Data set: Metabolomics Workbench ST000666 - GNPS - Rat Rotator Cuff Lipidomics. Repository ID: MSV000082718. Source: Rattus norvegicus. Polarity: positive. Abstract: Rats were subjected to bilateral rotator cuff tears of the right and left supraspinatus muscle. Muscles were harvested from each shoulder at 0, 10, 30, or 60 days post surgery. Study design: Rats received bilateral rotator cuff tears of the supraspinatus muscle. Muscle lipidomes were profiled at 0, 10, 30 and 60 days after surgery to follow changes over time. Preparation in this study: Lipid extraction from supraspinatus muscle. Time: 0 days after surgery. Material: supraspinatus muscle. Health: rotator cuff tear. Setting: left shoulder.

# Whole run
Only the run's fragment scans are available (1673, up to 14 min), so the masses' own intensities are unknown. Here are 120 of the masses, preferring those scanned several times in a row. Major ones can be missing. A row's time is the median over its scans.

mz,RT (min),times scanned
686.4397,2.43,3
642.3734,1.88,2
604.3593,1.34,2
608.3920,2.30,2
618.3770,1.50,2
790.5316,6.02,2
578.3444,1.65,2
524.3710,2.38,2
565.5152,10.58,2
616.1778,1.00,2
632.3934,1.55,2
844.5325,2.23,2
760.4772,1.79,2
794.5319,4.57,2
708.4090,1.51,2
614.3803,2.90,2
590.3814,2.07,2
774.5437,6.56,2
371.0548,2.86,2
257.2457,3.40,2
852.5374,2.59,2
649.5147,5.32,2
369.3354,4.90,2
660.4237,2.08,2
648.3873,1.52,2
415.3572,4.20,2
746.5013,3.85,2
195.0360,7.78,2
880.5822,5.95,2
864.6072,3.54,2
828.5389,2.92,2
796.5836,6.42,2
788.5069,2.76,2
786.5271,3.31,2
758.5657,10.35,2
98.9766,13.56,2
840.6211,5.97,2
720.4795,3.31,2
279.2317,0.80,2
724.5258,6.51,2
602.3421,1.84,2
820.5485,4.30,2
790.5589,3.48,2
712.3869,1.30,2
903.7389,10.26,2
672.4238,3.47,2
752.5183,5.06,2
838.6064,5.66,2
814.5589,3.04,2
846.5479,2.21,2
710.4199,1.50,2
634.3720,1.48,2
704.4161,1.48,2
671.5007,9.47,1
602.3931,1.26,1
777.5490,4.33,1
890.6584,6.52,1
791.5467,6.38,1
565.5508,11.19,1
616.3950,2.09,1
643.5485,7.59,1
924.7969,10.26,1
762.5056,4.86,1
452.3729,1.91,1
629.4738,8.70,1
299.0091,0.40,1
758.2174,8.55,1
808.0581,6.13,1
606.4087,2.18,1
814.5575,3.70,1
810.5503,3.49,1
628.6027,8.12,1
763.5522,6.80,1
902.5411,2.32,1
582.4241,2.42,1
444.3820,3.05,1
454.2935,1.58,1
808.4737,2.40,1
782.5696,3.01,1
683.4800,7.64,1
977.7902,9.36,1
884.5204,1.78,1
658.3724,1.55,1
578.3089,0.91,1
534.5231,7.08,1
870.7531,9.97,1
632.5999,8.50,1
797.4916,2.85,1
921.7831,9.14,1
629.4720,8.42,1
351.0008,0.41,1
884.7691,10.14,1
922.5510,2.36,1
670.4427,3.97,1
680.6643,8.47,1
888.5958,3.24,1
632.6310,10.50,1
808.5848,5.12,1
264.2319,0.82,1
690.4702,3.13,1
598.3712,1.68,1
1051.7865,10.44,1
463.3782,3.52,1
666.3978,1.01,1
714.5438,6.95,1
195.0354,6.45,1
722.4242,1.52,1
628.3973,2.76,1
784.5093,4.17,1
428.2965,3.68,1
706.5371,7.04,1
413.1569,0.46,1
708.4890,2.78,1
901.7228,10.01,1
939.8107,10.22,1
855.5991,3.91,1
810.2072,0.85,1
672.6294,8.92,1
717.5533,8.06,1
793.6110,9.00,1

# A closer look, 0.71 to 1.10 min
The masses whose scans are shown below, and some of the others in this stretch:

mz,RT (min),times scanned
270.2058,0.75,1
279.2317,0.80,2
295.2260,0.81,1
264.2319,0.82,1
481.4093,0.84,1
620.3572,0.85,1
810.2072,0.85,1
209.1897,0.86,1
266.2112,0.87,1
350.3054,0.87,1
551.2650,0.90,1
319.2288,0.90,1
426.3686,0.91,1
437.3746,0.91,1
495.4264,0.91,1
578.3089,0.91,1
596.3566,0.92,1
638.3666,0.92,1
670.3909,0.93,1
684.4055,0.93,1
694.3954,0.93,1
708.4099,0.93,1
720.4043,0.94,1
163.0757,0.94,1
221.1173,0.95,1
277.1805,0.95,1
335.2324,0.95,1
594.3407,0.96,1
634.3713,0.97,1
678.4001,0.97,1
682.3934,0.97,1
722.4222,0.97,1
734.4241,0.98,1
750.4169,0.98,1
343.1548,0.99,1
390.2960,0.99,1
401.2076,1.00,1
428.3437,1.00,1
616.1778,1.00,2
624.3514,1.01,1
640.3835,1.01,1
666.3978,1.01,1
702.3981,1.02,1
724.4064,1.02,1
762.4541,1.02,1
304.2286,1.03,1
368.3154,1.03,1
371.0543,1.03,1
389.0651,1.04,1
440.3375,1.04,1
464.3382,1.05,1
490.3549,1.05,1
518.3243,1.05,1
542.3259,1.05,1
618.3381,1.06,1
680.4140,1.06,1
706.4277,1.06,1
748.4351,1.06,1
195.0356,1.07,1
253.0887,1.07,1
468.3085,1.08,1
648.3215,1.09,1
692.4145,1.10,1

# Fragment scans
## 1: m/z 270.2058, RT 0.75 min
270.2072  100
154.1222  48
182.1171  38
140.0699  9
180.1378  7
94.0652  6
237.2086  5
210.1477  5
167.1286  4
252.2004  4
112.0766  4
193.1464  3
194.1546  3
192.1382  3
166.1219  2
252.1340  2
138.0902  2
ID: Tentative composition C15H28NO3+. Estimated probability 0.69.
Peak assignments: 94.0652 = C6H8N+; 112.0766 = C6H10NO+; 140.0699 = C7H10NO2+; 154.1222 = C9H16NO+; 166.1219 = C10H16NO+; 180.1378 = C11H18NO+ (C4H10O2 lost); 182.1171 = C10H16NO2+ (C5H12O lost); 192.1382 = C12H18NO+; 194.1546 = C12H20NO+ (C3H8O2 lost); 270.2072 = C15H28NO3+ precursor

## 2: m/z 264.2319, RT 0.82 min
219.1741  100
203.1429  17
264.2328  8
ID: Ion formula C17H30NO+; adduct and structure open. Estimated probability 1.00. Class: Benzene and substituted derivatives.
Peak assignments: 219.1741 = C15H23O+ (C2H7N lost); 264.2328 = C17H30NO+ precursor

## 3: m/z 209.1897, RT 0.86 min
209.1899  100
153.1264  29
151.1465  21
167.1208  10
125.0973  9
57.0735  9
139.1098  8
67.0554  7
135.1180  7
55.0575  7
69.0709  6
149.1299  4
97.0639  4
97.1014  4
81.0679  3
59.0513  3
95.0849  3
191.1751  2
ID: Ion formula C14H25O+; adduct and structure open.

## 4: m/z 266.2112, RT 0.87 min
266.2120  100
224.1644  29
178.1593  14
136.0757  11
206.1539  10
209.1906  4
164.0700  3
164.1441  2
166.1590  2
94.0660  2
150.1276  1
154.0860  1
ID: Ion formula C16H28NO2+; adduct and structure open. Estimated probability 0.94.
Peak assignments: 94.0660 = C6H8N+; 136.0757 = C8H10NO+; 150.1276 = C10H16N+; 154.0860 = C8H12NO2+; 164.1441 = C11H18N+; 166.1590 = C11H20N+; 178.1593 = C12H20N+ (C4H8O2 lost); 206.1539 = C13H20NO+ (C3H8O lost); 209.1906 = C14H25O+ (C2H3NO lost); 224.1644 = C13H22NO2+ (C3H6 lost); 266.2120 = C16H28NO2+ precursor

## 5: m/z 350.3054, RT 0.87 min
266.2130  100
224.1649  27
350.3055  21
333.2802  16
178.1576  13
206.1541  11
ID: Ion formula C22H40NO2+; adduct and structure open. Estimated probability 0.96.
Peak assignments: 206.1541 = C13H20NO+; 224.1649 = C13H22NO2+; 266.2130 = C16H28NO2+ (C6H12 lost); 333.2802 = C22H37O2+ (NH3 lost); 350.3055 = C22H40NO2+ precursor

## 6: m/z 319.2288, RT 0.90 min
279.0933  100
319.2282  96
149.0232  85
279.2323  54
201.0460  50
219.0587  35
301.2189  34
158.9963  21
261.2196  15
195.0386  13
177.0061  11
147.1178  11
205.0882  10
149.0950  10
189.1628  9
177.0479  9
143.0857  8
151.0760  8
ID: Mass differences fit H2O to 301.2189. Low-mass fragments fit 147.1178 C11H15+, 143.0857 C11H11+.

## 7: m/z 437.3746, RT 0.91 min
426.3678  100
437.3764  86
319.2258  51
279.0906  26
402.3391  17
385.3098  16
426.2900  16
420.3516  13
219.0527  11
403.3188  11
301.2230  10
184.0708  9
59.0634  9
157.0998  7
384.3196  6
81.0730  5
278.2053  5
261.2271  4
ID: Tentative composition C26H49N2O3+. A better scan would help confirm this. Much of the strong signal is not assigned to this ion.

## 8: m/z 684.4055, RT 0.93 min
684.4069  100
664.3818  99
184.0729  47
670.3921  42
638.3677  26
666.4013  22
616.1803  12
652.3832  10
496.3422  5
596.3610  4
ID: Mass differences fit CH4O to 652.3832, C2H6O to 638.3677. Ranked ion formulas (unconfirmed): C32H63NO12P+ 0.18.

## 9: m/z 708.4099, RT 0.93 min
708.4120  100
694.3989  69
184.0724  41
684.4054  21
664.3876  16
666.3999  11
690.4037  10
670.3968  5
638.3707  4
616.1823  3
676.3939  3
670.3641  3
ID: Mass differences fit H2O to 690.4037, C2H2O to 666.3999.

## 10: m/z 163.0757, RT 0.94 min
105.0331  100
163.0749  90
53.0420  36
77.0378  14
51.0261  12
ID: Tentative composition C10H11O2+. May be an in-source fragment. Estimated probability 0.68.
Peak assignments: 77.0378 = C6H5+ (C4H6O2 lost); 105.0331 = C7H5O+ (C3H6O lost); 163.0749 = C10H11O2+ precursor

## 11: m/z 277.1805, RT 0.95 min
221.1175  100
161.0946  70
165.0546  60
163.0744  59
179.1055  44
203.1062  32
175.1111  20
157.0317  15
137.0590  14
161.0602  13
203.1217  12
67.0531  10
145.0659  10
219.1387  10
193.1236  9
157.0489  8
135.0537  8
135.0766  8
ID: Tentative composition C17H25O3+. A better scan would help confirm this. Estimated probability 0.89.
Peak assignments: 137.0590 = C8H9O2+; 161.0602 = C10H9O2+; 165.0546 = C9H9O3+; 175.1111 = C12H15O+; 203.1062 = C13H15O2+ (C4H10O lost); 219.1387 = C14H19O2+ (C3H6O lost); 221.1175 = C13H17O3+ (C4H8 lost)

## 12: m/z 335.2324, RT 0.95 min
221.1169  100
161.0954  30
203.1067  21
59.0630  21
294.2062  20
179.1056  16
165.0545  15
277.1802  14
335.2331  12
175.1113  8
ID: Ion formula C19H31N2O3+; adduct and structure open. Another ion of the same compound would help confirm this. Estimated probability 0.95.
Peak assignments: 161.0954 = C11H13O+; 165.0545 = C9H9O3+; 175.1113 = C12H15O+; 203.1067 = C13H15O2+; 221.1169 = C13H17O3+; 277.1802 = C17H25O3+ (C2H6N2 lost); 294.2062 = C17H28NO3+ (C2H3N lost); 335.2331 = C19H31N2O3+ precursor

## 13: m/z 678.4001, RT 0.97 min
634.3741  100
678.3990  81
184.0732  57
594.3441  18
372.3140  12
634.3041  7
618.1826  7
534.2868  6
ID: Unassigned.

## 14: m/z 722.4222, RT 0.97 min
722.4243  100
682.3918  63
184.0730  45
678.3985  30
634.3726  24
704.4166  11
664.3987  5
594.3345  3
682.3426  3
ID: Mass differences fit H2O to 704.4166. Ranked ion formulas (unconfirmed): C35H65NO12P+ 0.41.

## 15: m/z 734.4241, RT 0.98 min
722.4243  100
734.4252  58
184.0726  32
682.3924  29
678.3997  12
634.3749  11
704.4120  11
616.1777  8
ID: Ranked ion formulas (unconfirmed): C43H60NO9+ 0.42.

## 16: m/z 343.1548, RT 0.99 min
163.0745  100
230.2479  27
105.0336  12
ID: Likely formula C20H22O5 ([M+H]+, ion C20H23O5+). Estimated probability 0.73. Class: Benzene and substituted derivatives.
Peak assignments: 105.0336 = C7H5O+; 163.0745 = C10H11O2+
Possible structures for C20H22O5 [M+H]+ (probability): Di(propylene glycol) dibenzoate, CC(COCC(C)OC(=O)c1ccccc1)OC(=O)c1ccccc1: 26%; 3-(3-benzoyloxypropoxy)propyl benzoate, O=C(OCCCOCCCOC(=O)c1ccccc1)c1ccccc1: 9%; 2-(2-benzoyloxypropoxy)propyl benzoate, CC(COC(=O)c1ccccc1)OCC(C)OC(=O)c1ccccc1: 9%; 2-(1-benzoyloxypropan-2-yloxy)propyl benzoate, CC(COC(=O)c1ccccc1)OC(C)COC(=O)c1ccccc1: 4%; other: 52%

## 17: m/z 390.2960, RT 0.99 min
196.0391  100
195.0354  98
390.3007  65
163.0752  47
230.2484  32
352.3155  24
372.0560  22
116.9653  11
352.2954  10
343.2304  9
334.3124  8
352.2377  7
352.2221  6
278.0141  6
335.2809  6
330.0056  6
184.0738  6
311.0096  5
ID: Ion formula C22H41NNaO3+; adduct and structure open. Another ion of the same compound would help confirm this.

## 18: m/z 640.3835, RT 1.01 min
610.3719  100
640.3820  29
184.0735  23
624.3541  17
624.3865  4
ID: Tentatively Moxidectin, CON=C1CC2(CC3CC(CC=C(C)CC(C)C=CC=C4COC5C(O)C(C)=CC(C(=O)O3)C45O)O2)OC(C(C)=CC(C)C)C1C (C37H53NO8, [M+H]+). Estimated probability 0.56. Class: Macrolides and analogues.
Peak assignments: 610.3719 = C36H52NO7+ (CH2O lost); 624.3541 = C36H50NO8+ (CH4 lost); 640.3820 = C37H54NO8+ precursor
Possible structures for C37H53NO8 [M+H]+ (probability): Moxidectin, CON=C1CC2(CC3CC(CC=C(C)CC(C)C=CC=C4COC5C(O)C(C)=CC(C(=O)O3)C45O)O2)OC(C(C)=CC(C)C)C1C: 56%; CC1=CCC2CC(CC3(CC(=NCO)C(C)C(C(C)=CC(C)C)O3)O2)OC(=O)C2C=C(C)C(O)C3OCC(=CC=CC(C)C1)C23O: 3%; other: 41%

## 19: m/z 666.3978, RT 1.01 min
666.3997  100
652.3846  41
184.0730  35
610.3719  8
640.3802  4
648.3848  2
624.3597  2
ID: Likely the lipid PC 24:2;O3 (C32H60NO11P, [M+H]+). Estimated probability 0.72.
Peak assignments: 610.3719 = C29H57NO10P+ (C3H4O lost); 640.3802 = C30H59NO11P+ (C2H2 lost); 648.3848 = C32H59NO10P+ (H2O lost); 652.3846 = C31H59NO11P+ (CH2 lost); 666.3997 = C32H61NO11P+ precursor

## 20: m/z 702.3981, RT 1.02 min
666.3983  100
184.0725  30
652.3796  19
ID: Ranked ion formulas (unconfirmed): C42H56NO8+ 0.26.

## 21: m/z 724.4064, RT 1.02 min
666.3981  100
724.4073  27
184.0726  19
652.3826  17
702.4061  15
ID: Ranked ion formulas (unconfirmed): C41H58NO10+ 0.10.

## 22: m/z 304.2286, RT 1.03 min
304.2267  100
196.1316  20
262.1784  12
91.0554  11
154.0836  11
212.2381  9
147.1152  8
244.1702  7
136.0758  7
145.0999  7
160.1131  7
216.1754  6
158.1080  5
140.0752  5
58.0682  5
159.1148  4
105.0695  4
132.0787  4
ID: Low-mass fragments fit 160.1131 C11H14N+, 105.0695 C8H9+.

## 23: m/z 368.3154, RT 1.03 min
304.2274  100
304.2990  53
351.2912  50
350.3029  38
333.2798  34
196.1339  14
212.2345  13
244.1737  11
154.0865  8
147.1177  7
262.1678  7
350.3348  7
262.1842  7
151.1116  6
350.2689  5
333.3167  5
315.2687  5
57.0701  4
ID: Ion formula C22H42NO3+; adduct and structure open.

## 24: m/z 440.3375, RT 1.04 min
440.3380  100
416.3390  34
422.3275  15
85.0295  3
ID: Mass differences fit H2O to 422.3275. Ranked ion formulas (unconfirmed): C25H46NO5+ 0.75. The first would be C25H45NO5 as [M+H]+.

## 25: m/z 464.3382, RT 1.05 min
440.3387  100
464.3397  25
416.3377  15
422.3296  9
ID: Tentative composition C27H46NO5+. A better scan would help confirm this.

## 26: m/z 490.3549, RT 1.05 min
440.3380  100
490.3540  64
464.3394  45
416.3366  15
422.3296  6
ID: Ranked ion formulas (unconfirmed): C26H52NO5S+ 0.63. Under C26H52NO5S+: assigned ions: 464.3394 C24H50NO5S+, 440.3380 C25H46NO5+, 422.3296 C22H48NO4S+, 416.3366 C23H46NO5+.

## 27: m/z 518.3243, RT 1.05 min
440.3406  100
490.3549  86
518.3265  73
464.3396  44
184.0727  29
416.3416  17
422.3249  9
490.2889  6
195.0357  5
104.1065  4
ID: Tentative composition C26H49NO7P+. A better scan would help confirm this.

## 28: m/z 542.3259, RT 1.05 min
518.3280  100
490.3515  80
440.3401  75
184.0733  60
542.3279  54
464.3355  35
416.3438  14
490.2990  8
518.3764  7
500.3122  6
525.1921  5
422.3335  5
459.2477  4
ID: Tentative composition C28H49NO7P+. A better scan would help confirm this.

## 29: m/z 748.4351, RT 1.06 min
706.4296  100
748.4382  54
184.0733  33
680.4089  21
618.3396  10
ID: Mass differences fit C2H2O to 706.4296. Ranked ion formulas (unconfirmed): C37H67NO12P+ 0.46.

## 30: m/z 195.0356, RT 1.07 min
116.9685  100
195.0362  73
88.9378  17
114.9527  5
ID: Reads as inorganic or metal-containing ion. Estimated probability 0.80.

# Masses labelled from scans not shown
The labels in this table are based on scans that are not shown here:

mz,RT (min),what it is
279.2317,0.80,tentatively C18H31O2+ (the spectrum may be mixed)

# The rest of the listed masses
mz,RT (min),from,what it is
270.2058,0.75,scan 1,tentatively C15H28NO3+
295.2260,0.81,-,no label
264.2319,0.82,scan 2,C17H30NO+
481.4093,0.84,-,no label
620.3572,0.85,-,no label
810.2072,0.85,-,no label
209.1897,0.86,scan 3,probably C14H25O+
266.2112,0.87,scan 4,C16H28NO2+
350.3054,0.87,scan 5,C22H40NO2+
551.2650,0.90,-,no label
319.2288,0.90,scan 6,no label
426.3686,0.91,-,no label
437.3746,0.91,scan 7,tentatively C26H49N2O3+ (the spectrum may be mixed)
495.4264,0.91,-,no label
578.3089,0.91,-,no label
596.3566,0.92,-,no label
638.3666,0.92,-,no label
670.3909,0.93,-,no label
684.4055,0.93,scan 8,no label
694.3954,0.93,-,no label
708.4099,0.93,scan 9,no label
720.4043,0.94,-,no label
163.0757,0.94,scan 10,tentatively C10H11O2+
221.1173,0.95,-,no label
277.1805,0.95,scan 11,tentatively C17H25O3+
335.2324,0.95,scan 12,probably C19H31N2O3+
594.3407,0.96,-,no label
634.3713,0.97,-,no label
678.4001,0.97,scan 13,no label
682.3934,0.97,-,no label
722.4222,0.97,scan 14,no label
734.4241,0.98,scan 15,no label
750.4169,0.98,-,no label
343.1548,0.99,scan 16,probably C20H22O5 [M+H]+
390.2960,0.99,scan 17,probably C22H41NNaO3+
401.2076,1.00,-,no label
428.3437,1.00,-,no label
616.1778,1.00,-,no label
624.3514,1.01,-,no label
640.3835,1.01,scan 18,"tentatively Moxidectin, C37H53NO8 [M+H]+"
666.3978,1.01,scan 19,"likely PC 24:2;O3, C32H60NO11P [M+H]+"
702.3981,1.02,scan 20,no label
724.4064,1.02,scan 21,no label
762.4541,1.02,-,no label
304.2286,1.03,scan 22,no label
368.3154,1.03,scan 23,probably C22H42NO3+
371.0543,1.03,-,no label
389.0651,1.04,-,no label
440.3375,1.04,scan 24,no label
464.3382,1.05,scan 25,tentatively C27H46NO5+
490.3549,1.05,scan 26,no label
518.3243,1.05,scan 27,tentatively C26H49NO7P+
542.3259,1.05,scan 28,tentatively C28H49NO7P+
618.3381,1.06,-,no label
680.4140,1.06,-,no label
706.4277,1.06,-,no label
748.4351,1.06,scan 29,no label
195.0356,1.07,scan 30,probably an inorganic or metal-containing ion
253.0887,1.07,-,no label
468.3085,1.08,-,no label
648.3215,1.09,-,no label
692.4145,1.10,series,"probably a PEG-type polymer or detergent, one of a series 44.026 Da apart in neutral mass"